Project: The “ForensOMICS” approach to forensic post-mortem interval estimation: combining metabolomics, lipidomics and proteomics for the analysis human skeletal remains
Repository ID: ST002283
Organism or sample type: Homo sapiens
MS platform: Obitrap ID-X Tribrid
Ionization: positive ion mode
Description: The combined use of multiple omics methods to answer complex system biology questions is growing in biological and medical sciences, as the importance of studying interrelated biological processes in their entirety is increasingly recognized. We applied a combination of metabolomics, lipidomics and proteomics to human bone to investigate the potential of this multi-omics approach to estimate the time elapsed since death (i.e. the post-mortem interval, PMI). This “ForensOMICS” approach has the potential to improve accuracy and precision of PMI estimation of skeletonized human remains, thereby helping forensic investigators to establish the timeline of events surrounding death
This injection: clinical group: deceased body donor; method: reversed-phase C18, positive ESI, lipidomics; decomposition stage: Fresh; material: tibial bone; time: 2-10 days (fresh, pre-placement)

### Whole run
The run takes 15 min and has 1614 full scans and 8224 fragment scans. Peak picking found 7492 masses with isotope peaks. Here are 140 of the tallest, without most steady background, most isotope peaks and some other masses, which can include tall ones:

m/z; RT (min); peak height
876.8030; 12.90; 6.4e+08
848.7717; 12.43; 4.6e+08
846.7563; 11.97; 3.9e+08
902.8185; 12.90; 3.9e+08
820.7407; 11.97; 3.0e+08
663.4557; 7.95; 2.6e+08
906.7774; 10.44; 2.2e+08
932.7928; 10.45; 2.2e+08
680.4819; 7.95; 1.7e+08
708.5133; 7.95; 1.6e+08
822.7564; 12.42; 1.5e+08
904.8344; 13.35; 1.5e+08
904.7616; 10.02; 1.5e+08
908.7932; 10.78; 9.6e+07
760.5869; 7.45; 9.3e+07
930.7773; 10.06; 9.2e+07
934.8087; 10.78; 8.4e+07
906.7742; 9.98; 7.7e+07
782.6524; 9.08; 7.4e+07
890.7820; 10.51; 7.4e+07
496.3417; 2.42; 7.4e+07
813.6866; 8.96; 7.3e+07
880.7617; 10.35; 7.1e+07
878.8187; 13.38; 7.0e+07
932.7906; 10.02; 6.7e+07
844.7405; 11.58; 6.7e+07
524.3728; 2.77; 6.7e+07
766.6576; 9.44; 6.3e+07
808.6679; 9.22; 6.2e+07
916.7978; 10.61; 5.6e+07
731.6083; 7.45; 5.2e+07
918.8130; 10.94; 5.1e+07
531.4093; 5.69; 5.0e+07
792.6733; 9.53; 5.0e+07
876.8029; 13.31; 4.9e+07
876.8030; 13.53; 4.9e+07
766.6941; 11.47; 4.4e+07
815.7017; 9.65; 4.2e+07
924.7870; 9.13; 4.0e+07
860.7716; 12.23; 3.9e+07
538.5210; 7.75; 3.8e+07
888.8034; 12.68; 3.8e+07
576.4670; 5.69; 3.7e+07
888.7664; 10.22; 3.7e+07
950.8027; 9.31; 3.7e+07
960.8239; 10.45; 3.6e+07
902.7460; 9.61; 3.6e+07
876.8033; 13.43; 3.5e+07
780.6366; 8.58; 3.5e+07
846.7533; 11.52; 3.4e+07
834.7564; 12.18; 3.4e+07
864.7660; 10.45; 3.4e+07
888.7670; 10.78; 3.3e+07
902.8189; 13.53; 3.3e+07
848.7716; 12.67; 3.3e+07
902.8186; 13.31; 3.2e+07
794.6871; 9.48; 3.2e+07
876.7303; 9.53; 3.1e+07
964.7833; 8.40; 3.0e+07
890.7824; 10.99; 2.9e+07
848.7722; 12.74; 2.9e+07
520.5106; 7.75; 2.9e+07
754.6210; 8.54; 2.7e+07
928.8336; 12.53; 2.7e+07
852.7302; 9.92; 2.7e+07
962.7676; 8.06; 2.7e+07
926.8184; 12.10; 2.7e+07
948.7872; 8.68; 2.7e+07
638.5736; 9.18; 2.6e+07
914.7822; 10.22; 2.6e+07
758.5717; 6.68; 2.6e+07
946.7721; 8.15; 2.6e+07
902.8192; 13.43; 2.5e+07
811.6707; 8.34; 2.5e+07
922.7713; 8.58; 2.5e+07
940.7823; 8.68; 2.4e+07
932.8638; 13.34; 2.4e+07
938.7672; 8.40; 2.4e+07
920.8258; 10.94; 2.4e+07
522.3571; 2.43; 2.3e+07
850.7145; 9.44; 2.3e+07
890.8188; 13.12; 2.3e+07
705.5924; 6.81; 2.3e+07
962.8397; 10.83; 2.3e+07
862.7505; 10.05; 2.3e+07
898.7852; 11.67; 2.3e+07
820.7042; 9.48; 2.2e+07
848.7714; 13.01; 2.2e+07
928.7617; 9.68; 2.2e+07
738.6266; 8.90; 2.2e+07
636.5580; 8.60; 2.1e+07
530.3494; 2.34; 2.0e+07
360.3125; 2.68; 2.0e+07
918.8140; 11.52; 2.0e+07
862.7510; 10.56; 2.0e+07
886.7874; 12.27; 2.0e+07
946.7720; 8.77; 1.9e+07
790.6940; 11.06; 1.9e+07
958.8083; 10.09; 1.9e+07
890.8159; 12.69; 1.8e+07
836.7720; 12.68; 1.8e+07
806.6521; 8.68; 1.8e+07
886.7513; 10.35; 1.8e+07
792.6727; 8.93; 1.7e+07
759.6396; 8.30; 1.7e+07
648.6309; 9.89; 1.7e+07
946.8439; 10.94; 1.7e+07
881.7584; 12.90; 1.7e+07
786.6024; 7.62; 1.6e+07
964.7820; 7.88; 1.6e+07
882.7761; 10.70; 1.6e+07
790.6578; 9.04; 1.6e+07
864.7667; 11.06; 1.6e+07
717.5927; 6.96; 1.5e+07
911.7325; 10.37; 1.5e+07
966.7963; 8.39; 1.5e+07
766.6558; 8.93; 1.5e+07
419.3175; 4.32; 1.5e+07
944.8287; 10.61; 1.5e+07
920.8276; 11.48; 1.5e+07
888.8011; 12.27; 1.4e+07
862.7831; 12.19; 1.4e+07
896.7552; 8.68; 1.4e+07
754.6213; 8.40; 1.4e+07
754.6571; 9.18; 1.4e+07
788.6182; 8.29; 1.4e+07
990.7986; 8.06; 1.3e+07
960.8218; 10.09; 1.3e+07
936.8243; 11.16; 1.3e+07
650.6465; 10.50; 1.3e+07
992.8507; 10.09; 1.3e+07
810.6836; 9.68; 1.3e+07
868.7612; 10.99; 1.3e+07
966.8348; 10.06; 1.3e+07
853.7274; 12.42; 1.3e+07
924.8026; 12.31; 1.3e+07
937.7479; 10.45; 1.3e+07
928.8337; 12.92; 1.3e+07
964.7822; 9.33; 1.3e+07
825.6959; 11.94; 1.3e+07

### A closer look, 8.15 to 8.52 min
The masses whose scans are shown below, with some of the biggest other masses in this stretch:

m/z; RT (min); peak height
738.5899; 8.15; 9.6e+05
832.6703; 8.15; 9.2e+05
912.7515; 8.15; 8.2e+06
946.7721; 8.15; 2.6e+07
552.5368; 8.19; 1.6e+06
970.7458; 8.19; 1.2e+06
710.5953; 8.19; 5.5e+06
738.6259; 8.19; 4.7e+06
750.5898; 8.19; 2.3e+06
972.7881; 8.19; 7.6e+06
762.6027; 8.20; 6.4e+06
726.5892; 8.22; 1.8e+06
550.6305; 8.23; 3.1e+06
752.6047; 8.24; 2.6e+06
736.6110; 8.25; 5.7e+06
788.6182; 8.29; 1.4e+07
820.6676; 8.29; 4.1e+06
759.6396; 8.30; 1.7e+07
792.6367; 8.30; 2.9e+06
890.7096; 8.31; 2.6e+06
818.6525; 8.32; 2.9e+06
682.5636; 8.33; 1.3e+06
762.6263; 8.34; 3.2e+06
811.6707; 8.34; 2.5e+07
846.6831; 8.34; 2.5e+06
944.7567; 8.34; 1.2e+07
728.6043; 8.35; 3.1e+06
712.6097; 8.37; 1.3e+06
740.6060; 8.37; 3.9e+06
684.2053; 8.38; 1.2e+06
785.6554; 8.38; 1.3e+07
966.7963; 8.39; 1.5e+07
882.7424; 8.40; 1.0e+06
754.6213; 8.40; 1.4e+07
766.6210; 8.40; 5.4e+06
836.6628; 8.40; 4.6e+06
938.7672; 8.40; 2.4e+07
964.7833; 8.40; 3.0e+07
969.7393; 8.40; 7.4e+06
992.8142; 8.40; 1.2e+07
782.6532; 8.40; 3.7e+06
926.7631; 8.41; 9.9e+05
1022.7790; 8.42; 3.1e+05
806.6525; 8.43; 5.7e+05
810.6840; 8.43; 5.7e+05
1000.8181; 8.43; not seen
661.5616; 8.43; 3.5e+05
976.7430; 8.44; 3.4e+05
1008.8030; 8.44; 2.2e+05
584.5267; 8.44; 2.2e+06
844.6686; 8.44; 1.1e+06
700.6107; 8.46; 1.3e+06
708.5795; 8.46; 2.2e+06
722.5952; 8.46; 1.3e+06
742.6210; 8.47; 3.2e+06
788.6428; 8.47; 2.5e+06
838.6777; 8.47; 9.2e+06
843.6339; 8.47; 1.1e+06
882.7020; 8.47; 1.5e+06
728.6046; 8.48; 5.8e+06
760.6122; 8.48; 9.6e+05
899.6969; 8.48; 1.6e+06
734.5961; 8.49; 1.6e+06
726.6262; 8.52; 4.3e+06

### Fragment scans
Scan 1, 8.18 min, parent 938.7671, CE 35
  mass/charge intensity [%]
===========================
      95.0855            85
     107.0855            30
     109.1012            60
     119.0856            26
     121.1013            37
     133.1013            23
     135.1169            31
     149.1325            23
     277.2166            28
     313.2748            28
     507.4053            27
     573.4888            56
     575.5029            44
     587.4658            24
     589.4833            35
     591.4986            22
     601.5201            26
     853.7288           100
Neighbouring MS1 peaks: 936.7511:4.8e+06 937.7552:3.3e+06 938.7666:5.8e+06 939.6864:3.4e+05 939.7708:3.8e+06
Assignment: Low-mass fragments fit 149.1325 C11H17+, 135.1169 C10H15+, 121.1013 C9H13+, 119.0856 C9H11+, 109.1012 C8H13+, 107.0855 C8H11+, 95.0855 C7H11+.

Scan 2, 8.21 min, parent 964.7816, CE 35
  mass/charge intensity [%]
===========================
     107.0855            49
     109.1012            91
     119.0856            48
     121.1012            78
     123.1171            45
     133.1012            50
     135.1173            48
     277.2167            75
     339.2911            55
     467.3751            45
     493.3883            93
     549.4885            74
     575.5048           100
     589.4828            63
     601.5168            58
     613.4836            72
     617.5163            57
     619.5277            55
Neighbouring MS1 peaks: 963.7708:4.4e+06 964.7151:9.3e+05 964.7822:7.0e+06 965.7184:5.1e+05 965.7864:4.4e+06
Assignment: Low-mass fragments fit 135.1173 C10H15+, 123.1171 C9H15+, 121.1012 C9H13+, 119.0856 C9H11+, 109.1012 C8H13+, 107.0855 C8H11+.

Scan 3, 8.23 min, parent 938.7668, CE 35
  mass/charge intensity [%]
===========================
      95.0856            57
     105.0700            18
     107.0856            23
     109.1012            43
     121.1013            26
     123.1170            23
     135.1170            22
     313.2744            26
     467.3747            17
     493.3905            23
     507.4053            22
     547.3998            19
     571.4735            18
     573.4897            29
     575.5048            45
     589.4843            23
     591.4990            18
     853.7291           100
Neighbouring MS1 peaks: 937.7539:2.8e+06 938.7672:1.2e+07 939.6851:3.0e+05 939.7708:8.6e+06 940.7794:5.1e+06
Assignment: Low-mass fragments fit 135.1170 C10H15+, 123.1170 C9H15+, 121.1013 C9H13+, 109.1012 C8H13+, 107.0856 C8H11+, 105.0700 C8H9+, 95.0856 C7H11+.

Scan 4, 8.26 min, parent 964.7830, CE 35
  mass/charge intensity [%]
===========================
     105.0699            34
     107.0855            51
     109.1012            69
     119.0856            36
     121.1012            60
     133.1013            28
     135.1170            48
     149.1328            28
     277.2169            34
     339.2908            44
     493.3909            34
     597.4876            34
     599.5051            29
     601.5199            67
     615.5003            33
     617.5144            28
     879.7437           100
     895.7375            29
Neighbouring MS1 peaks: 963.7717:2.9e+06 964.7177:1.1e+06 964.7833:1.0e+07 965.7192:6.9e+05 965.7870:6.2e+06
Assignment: Best ion formula, uncertain: C57H106NO10+. This ion alone may not settle the call.
Annotated peaks:
m/z 105.0699 C8H9+
m/z 107.0855 C8H11+
m/z 109.1012 C8H13+
m/z 119.0856 C9H11+
m/z 121.1012 C9H13+
m/z 135.1170 C10H15+
m/z 149.1328 C11H17+
m/z 277.2169 C18H29O2+
m/z 339.2908 C21H39O3+
m/z 493.3909 C30H53O5+
m/z 599.5051 C39H67O4+
m/z 601.5199 C39H69O4+
m/z 615.5003 C39H67O5+
m/z 617.5144 C39H69O5+

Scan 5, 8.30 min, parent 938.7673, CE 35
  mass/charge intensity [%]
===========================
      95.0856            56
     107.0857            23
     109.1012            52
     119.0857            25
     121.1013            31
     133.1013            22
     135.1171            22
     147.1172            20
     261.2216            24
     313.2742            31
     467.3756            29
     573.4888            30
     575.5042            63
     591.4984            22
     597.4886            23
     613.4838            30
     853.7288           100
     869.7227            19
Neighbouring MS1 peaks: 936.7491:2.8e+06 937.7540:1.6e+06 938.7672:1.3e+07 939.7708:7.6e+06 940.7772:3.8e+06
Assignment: Low-mass fragments fit 147.1172 C11H15+, 135.1171 C10H15+, 121.1013 C9H13+, 119.0857 C9H11+, 109.1012 C8H13+, 107.0857 C8H11+, 95.0856 C7H11+.

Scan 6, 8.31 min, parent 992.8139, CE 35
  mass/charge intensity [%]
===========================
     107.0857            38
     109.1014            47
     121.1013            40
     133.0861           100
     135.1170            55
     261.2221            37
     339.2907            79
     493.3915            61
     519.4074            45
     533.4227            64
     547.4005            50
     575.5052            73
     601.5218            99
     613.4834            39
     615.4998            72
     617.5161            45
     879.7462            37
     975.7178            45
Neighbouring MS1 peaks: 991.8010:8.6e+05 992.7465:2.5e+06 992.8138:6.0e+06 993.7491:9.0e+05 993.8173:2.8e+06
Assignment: Low-mass fragments fit 135.1170 C10H15+, 121.1013 C9H13+, 109.1014 C8H13+, 107.0857 C8H11+.

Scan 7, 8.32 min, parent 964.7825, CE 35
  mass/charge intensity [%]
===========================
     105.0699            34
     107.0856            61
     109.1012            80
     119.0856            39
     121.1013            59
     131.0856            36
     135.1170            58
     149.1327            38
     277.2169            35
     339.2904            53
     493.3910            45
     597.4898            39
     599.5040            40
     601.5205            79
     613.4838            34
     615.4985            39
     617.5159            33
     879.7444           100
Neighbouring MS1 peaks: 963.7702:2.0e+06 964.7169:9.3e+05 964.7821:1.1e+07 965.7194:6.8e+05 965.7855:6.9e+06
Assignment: Low-mass fragments fit 149.1327 C11H17+, 135.1170 C10H15+, 131.0856 C10H11+, 121.1013 C9H13+, 119.0856 C9H11+, 109.1012 C8H13+, 107.0856 C8H11+, 105.0699 C8H9+.

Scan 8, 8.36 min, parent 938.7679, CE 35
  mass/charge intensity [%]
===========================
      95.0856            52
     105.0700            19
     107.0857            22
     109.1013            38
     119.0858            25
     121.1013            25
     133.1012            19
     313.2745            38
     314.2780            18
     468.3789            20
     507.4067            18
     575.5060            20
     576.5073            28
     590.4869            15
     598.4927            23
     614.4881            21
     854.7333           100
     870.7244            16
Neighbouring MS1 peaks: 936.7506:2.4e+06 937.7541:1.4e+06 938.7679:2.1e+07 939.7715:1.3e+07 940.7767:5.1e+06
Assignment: Low-mass fragments fit 121.1013 C9H13+, 119.0858 C9H11+, 109.1013 C8H13+, 107.0857 C8H11+, 105.0700 C8H9+, 95.0856 C7H11+.

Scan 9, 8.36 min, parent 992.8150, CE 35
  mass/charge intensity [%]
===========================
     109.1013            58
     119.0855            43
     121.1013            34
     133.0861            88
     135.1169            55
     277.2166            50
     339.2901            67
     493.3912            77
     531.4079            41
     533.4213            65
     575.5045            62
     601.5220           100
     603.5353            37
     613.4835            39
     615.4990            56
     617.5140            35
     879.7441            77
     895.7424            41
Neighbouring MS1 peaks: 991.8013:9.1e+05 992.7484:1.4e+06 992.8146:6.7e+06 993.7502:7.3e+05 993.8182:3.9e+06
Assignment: Low-mass fragments fit 135.1169 C10H15+, 121.1013 C9H13+, 119.0855 C9H11+, 109.1013 C8H13+.

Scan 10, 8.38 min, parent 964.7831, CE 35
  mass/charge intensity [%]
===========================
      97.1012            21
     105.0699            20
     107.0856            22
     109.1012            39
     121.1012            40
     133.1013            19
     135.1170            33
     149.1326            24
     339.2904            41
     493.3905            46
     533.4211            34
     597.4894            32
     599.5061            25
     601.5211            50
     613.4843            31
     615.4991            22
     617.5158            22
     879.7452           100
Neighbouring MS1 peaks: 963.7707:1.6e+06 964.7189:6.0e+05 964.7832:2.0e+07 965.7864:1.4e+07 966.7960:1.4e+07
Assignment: Low-mass fragments fit 149.1326 C11H17+, 135.1170 C10H15+, 121.1012 C9H13+, 109.1012 C8H13+, 107.0856 C8H11+, 105.0699 C8H9+, 97.1012 C7H13+.

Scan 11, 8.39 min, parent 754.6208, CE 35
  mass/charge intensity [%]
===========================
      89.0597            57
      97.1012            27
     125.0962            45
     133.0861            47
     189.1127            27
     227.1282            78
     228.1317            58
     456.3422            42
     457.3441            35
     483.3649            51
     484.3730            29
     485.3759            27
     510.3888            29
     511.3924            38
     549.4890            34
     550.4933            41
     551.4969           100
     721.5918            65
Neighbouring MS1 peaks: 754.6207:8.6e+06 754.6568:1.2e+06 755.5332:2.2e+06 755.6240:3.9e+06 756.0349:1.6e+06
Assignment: The ion is C44H84NO8+. A better scan would help confirm this.

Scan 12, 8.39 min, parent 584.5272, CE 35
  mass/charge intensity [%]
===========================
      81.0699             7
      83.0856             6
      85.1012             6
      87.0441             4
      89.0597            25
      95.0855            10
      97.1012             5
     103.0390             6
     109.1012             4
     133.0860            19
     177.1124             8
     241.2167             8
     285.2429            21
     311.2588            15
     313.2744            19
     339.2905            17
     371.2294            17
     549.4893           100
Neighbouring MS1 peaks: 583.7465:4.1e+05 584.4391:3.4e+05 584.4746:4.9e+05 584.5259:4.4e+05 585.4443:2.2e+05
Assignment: Ion C35H70NO5+, likely [M+NH4]+ of C35H66O5; structure open. Class: Glycerolipids. A better scan would help confirm this. The spectrum may be mixed.
Annotated peaks:
m/z 81.0699 C6H9+
m/z 83.0856 C6H11+
m/z 85.1012 C6H13+
m/z 87.0441 C4H7O2+
m/z 95.0855 C7H11+
m/z 97.1012 C7H13+
m/z 103.0390 C4H7O3+
m/z 241.2167 C15H29O2+
m/z 285.2429 C17H33O3+
m/z 311.2588 C19H35O3+
m/z 313.2744 C19H37O3+
m/z 339.2905 C21H39O3+
m/z 549.4893 C35H65O4+ (H2O + NH3 lost)

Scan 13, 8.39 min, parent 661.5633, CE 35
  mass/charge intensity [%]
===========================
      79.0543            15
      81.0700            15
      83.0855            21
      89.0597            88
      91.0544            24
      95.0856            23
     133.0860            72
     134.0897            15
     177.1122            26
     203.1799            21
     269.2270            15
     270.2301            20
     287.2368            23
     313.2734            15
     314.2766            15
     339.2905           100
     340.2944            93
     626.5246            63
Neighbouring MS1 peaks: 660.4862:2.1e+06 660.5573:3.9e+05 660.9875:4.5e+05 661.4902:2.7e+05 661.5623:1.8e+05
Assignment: Best ion formula, uncertain: C41H74NO5+. The spectrum may be mixed.

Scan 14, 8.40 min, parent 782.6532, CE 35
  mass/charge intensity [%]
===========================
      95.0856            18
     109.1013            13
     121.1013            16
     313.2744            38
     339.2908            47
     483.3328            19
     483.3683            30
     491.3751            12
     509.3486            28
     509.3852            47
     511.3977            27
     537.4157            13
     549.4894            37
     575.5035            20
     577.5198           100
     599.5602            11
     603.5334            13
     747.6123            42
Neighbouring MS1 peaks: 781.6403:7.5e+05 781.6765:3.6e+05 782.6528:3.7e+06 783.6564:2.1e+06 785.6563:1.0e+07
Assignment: Best ion formula, uncertain: C46H88NO8+.
Annotated peaks:
m/z 95.0856 C7H11+
m/z 109.1013 C8H13+
m/z 121.1013 C9H13+
m/z 313.2744 C19H37O3+
m/z 339.2908 C21H39O3+
m/z 483.3328 C27H47O7+
m/z 483.3683 C28H51O6+
m/z 509.3852 C30H53O6+
m/z 511.3977 C30H55O6+
m/z 537.4157 C32H57O6+
m/z 549.4894 C35H65O4+
m/z 575.5035 C37H67O4+
m/z 577.5198 C37H69O4+
m/z 599.5602 C37H75O5+ (C9H13NO3 lost)
m/z 603.5334 C39H71O4+ (C7H17NO4 lost)
m/z 747.6123 C46H83O7+ (H2O + NH3 lost)

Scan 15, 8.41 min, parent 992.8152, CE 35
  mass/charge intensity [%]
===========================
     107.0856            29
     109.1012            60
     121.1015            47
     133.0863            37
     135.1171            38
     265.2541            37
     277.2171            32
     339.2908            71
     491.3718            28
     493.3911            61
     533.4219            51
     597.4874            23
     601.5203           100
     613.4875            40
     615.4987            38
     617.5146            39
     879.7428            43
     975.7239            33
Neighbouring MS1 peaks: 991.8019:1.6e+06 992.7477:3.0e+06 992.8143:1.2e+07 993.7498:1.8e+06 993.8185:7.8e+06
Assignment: Low-mass fragments fit 135.1171 C10H15+, 121.1015 C9H13+, 109.1012 C8H13+, 107.0856 C8H11+.

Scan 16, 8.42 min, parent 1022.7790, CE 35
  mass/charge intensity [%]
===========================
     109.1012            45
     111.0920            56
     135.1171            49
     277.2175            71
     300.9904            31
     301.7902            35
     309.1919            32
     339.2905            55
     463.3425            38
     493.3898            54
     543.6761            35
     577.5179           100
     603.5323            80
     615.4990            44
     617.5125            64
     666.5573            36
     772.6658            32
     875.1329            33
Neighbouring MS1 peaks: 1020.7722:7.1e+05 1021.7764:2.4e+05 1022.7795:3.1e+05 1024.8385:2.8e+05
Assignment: Low-mass fragments fit 135.1171 C10H15+, 111.0920 C6H11N2+, 109.1012 C8H13+.

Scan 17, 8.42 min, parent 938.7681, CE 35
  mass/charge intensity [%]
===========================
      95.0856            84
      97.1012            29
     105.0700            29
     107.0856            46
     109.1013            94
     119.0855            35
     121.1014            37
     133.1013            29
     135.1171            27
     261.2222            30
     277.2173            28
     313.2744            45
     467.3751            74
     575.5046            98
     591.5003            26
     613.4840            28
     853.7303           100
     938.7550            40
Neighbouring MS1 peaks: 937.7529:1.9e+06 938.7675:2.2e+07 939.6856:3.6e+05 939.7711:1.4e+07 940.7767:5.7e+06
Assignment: Low-mass fragments fit 135.1171 C10H15+, 121.1014 C9H13+, 119.0855 C9H11+, 109.1013 C8H13+, 107.0856 C8H11+, 105.0700 C8H9+, 97.1012 C7H13+, 95.0856 C7H11+.

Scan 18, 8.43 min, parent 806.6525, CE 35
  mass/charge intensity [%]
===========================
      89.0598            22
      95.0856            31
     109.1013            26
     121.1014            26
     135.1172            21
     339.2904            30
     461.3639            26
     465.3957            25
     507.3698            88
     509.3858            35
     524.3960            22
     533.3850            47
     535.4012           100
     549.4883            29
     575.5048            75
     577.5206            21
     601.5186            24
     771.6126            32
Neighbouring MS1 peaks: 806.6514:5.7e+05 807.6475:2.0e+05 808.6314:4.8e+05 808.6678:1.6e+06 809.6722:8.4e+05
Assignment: Best ion formula, uncertain: C48H88NO8+.
Annotated peaks:
m/z 95.0856 C7H11+
m/z 109.1013 C8H13+
m/z 121.1014 C9H13+
m/z 135.1172 C10H15+
m/z 339.2904 C21H39O3+
m/z 461.3639 C29H49O4+
m/z 465.3957 C29H53O4+
m/z 507.3698 C30H51O6+
m/z 509.3858 C30H53O6+
m/z 524.3960 C30H54NO6+
m/z 533.3850 C32H53O6+
m/z 535.4012 C32H55O6+
m/z 549.4883 C35H65O4+
m/z 575.5048 C37H67O4+
m/z 577.5206 C37H69O4+
m/z 601.5186 C39H69O4+
m/z 771.6126 C48H83O7+ (H2O + NH3 lost)

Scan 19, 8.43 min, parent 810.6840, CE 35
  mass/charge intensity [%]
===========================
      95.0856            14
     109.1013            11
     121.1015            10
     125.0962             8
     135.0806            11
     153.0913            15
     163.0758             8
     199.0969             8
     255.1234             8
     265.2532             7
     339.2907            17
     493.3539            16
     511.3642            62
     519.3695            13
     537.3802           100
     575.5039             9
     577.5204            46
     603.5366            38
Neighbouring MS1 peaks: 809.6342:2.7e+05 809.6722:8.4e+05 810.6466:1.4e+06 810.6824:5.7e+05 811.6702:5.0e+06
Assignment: Best ion formula, uncertain: C48H92NO8+. The spectrum may be mixed.
Annotated peaks:
m/z 95.0856 C7H11+
m/z 109.1013 C8H13+
m/z 121.1015 C9H13+
m/z 125.0962 C8H13O+
m/z 135.0806 C9H11O+
m/z 153.0913 C9H13O2+
m/z 163.0758 C10H11O2+
m/z 199.0969 C10H15O4+
m/z 255.1234 C13H19O5+
m/z 265.2532 C18H33O+
m/z 339.2907 C21H39O3+
m/z 511.3642 C29H51O7+
m/z 575.5039 C37H67O4+
m/z 577.5204 C37H69O4+
m/z 603.5366 C39H71O4+

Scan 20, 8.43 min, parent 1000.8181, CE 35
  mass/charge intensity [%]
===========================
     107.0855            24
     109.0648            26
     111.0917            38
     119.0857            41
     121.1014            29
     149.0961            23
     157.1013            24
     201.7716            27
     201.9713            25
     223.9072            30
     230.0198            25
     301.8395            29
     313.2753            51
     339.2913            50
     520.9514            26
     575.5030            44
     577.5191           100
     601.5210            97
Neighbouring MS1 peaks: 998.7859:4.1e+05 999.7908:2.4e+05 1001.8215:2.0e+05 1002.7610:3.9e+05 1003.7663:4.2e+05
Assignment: Low-mass fragments fit 157.1013 C12H13+, 149.0961 C10H13O+, 121.1014 C9H13+, 119.0857 C9H11+, 111.0917 C6H11N2+, 109.0648 C7H9O+, 107.0855 C8H11+.

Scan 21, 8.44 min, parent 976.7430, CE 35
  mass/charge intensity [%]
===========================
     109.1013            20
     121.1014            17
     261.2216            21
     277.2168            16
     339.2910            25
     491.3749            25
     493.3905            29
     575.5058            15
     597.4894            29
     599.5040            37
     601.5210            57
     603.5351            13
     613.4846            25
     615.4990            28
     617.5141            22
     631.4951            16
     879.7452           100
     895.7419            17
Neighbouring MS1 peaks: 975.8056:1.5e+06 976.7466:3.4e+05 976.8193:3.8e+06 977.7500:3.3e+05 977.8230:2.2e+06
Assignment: Low-mass fragments fit 121.1014 C9H13+, 109.1013 C8H13+. The spectrum may be mixed.

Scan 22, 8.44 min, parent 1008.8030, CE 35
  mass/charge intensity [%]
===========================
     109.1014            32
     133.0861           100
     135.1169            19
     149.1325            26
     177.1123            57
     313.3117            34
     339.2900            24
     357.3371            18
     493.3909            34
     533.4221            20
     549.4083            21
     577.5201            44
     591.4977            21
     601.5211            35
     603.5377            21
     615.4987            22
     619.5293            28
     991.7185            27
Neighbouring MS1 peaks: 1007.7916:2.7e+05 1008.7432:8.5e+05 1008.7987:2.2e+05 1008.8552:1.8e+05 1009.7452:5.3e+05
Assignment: Low-mass fragments fit 149.1325 C11H17+, 135.1169 C10H15+, 109.1014 C8H13+. The spectrum may be mixed.

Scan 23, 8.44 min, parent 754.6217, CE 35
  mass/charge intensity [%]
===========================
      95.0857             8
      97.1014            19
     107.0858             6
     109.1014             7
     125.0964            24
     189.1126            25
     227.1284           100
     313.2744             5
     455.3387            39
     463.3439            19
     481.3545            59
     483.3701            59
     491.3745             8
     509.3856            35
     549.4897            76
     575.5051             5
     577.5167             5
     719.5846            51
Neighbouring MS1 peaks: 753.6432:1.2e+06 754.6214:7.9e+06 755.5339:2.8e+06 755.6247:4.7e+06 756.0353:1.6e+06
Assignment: Best ion formula, uncertain: C44H84NO8+.
Annotated peaks:
m/z 95.0857 C7H11+
m/z 97.1014 C7H13+
m/z 107.0858 C8H11+
m/z 109.1014 C8H13+
m/z 125.0964 C8H13O+
m/z 189.1126 C9H17O4+
m/z 227.1284 C12H19O4+
m/z 313.2744 C19H37O3+
m/z 455.3387 C26H47O6+
m/z 481.3545 C28H49O6+
m/z 483.3701 C28H51O6+
m/z 509.3856 C30H53O6+
m/z 549.4897 C35H65O4+
m/z 575.5051 C37H67O4+ (C7H17NO4 lost)
m/z 719.5846 C44H79O7+ (H2O + NH3 lost)

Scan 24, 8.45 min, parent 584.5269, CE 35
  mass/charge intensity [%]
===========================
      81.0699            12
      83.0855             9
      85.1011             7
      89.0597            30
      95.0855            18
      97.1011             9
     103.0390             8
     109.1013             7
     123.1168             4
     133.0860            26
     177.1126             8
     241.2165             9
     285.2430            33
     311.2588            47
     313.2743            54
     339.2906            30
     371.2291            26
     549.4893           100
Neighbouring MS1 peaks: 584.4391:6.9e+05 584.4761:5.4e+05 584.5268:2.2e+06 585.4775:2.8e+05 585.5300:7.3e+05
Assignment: Fragments are those of a diacylglycerol. Mass fits DG 32:1, C35H66O5, as [M+NH4]+.
Annotated peaks:
m/z 81.0699 C6H9+
m/z 83.0855 C6H11+
m/z 85.1011 C6H13+
m/z 95.0855 C7H11+
m/z 97.1011 C7H13+
m/z 103.0390 C4H7O3+
m/z 109.1013 C8H13+
m/z 123.1168 C9H15+
m/z 241.2165 C15H29O2+
m/z 285.2430 C17H33O3+
m/z 311.2588 C19H35O3+
m/z 313.2743 C19H37O3+
m/z 339.2906 C21H39O3+
m/z 549.4893 C35H65O4+ (H2O + NH3 lost)

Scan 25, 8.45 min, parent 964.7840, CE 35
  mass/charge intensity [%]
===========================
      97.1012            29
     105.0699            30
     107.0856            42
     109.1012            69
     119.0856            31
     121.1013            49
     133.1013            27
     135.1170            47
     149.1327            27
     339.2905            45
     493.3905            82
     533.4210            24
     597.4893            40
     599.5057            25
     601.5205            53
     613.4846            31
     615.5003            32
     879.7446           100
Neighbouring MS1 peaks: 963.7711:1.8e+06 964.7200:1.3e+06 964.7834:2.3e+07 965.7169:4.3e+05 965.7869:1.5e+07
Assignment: Low-mass fragments fit 149.1327 C11H17+, 135.1170 C10H15+, 121.1013 C9H13+, 119.0856 C9H11+, 109.1012 C8H13+, 107.0856 C8H11+, 105.0699 C8H9+, 97.1012 C7H13+.

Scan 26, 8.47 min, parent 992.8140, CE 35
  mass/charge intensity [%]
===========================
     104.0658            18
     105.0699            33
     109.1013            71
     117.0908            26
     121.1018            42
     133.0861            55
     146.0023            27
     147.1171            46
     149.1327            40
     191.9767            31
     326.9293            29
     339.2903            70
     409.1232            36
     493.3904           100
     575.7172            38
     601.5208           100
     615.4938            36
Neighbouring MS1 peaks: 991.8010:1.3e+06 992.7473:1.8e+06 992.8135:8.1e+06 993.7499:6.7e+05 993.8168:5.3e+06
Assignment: Low-mass fragments fit 149.1327 C11H17+, 147.1171 C11H15+, 121.1018 C9H13+, 117.0908 C6H13O2+, 109.1013 C8H13+, 105.0699 C8H9+.

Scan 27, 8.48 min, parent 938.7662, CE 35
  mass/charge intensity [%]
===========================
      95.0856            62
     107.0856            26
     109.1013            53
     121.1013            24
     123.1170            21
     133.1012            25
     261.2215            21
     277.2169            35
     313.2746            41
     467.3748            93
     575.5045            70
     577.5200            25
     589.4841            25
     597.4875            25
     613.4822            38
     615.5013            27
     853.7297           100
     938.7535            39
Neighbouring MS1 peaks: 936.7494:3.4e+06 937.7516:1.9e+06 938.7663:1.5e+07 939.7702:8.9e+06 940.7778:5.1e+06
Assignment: Low-mass fragments fit 123.1170 C9H15+, 121.1013 C9H13+, 109.1013 C8H13+, 107.0856 C8H11+, 95.0856 C7H11+.

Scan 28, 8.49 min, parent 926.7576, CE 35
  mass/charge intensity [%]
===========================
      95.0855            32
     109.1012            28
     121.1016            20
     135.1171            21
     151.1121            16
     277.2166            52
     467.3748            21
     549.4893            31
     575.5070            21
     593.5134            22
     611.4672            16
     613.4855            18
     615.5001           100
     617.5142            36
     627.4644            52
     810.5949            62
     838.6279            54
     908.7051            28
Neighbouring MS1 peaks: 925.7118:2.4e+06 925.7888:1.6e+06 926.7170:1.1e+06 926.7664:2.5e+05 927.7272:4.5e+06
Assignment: Low-mass fragments fit 151.1121 C10H15O+, 135.1171 C10H15+, 121.1016 C9H13+, 109.1012 C8H13+, 95.0855 C7H11+. The spectrum may be mixed.

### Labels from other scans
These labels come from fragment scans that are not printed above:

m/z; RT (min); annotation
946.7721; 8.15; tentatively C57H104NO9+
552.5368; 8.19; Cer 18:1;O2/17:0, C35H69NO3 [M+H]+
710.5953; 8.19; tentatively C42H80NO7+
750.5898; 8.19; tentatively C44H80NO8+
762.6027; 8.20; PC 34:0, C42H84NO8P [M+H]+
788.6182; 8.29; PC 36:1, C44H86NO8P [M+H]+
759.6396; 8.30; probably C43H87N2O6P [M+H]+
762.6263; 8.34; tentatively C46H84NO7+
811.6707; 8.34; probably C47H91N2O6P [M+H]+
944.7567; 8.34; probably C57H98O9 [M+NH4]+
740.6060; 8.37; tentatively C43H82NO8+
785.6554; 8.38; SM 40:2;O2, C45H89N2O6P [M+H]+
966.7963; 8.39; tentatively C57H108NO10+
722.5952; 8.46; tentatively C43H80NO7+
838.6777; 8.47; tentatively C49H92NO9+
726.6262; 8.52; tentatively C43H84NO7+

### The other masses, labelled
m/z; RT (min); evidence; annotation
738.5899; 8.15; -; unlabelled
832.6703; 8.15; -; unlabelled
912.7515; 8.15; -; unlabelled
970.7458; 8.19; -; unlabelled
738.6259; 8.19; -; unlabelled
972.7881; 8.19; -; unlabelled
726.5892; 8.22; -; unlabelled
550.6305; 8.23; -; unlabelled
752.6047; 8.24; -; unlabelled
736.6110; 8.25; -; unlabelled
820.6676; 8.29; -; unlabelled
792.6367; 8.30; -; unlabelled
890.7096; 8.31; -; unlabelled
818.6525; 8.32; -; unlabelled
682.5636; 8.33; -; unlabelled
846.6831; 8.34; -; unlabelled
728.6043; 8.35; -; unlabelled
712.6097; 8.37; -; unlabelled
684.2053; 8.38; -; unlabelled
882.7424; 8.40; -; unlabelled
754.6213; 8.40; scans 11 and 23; probably C44H84NO8+
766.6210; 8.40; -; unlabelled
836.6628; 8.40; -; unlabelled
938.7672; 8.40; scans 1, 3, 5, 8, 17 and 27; unlabelled
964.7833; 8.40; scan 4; tentatively C57H106NO10+
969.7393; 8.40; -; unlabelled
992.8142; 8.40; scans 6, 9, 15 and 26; unlabelled
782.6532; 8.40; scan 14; tentatively C46H88NO8+
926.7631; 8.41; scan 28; unlabelled
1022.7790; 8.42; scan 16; unlabelled
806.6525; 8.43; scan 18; tentatively C48H88NO8+
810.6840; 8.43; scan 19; tentatively C48H92NO8+ (the spectrum may be mixed)
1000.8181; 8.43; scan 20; unlabelled
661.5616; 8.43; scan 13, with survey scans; probably an isotope peak of 660.5583
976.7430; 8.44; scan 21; unlabelled
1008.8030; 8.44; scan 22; unlabelled
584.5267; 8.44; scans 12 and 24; DG 32:1, C35H66O5 [M+NH4]+
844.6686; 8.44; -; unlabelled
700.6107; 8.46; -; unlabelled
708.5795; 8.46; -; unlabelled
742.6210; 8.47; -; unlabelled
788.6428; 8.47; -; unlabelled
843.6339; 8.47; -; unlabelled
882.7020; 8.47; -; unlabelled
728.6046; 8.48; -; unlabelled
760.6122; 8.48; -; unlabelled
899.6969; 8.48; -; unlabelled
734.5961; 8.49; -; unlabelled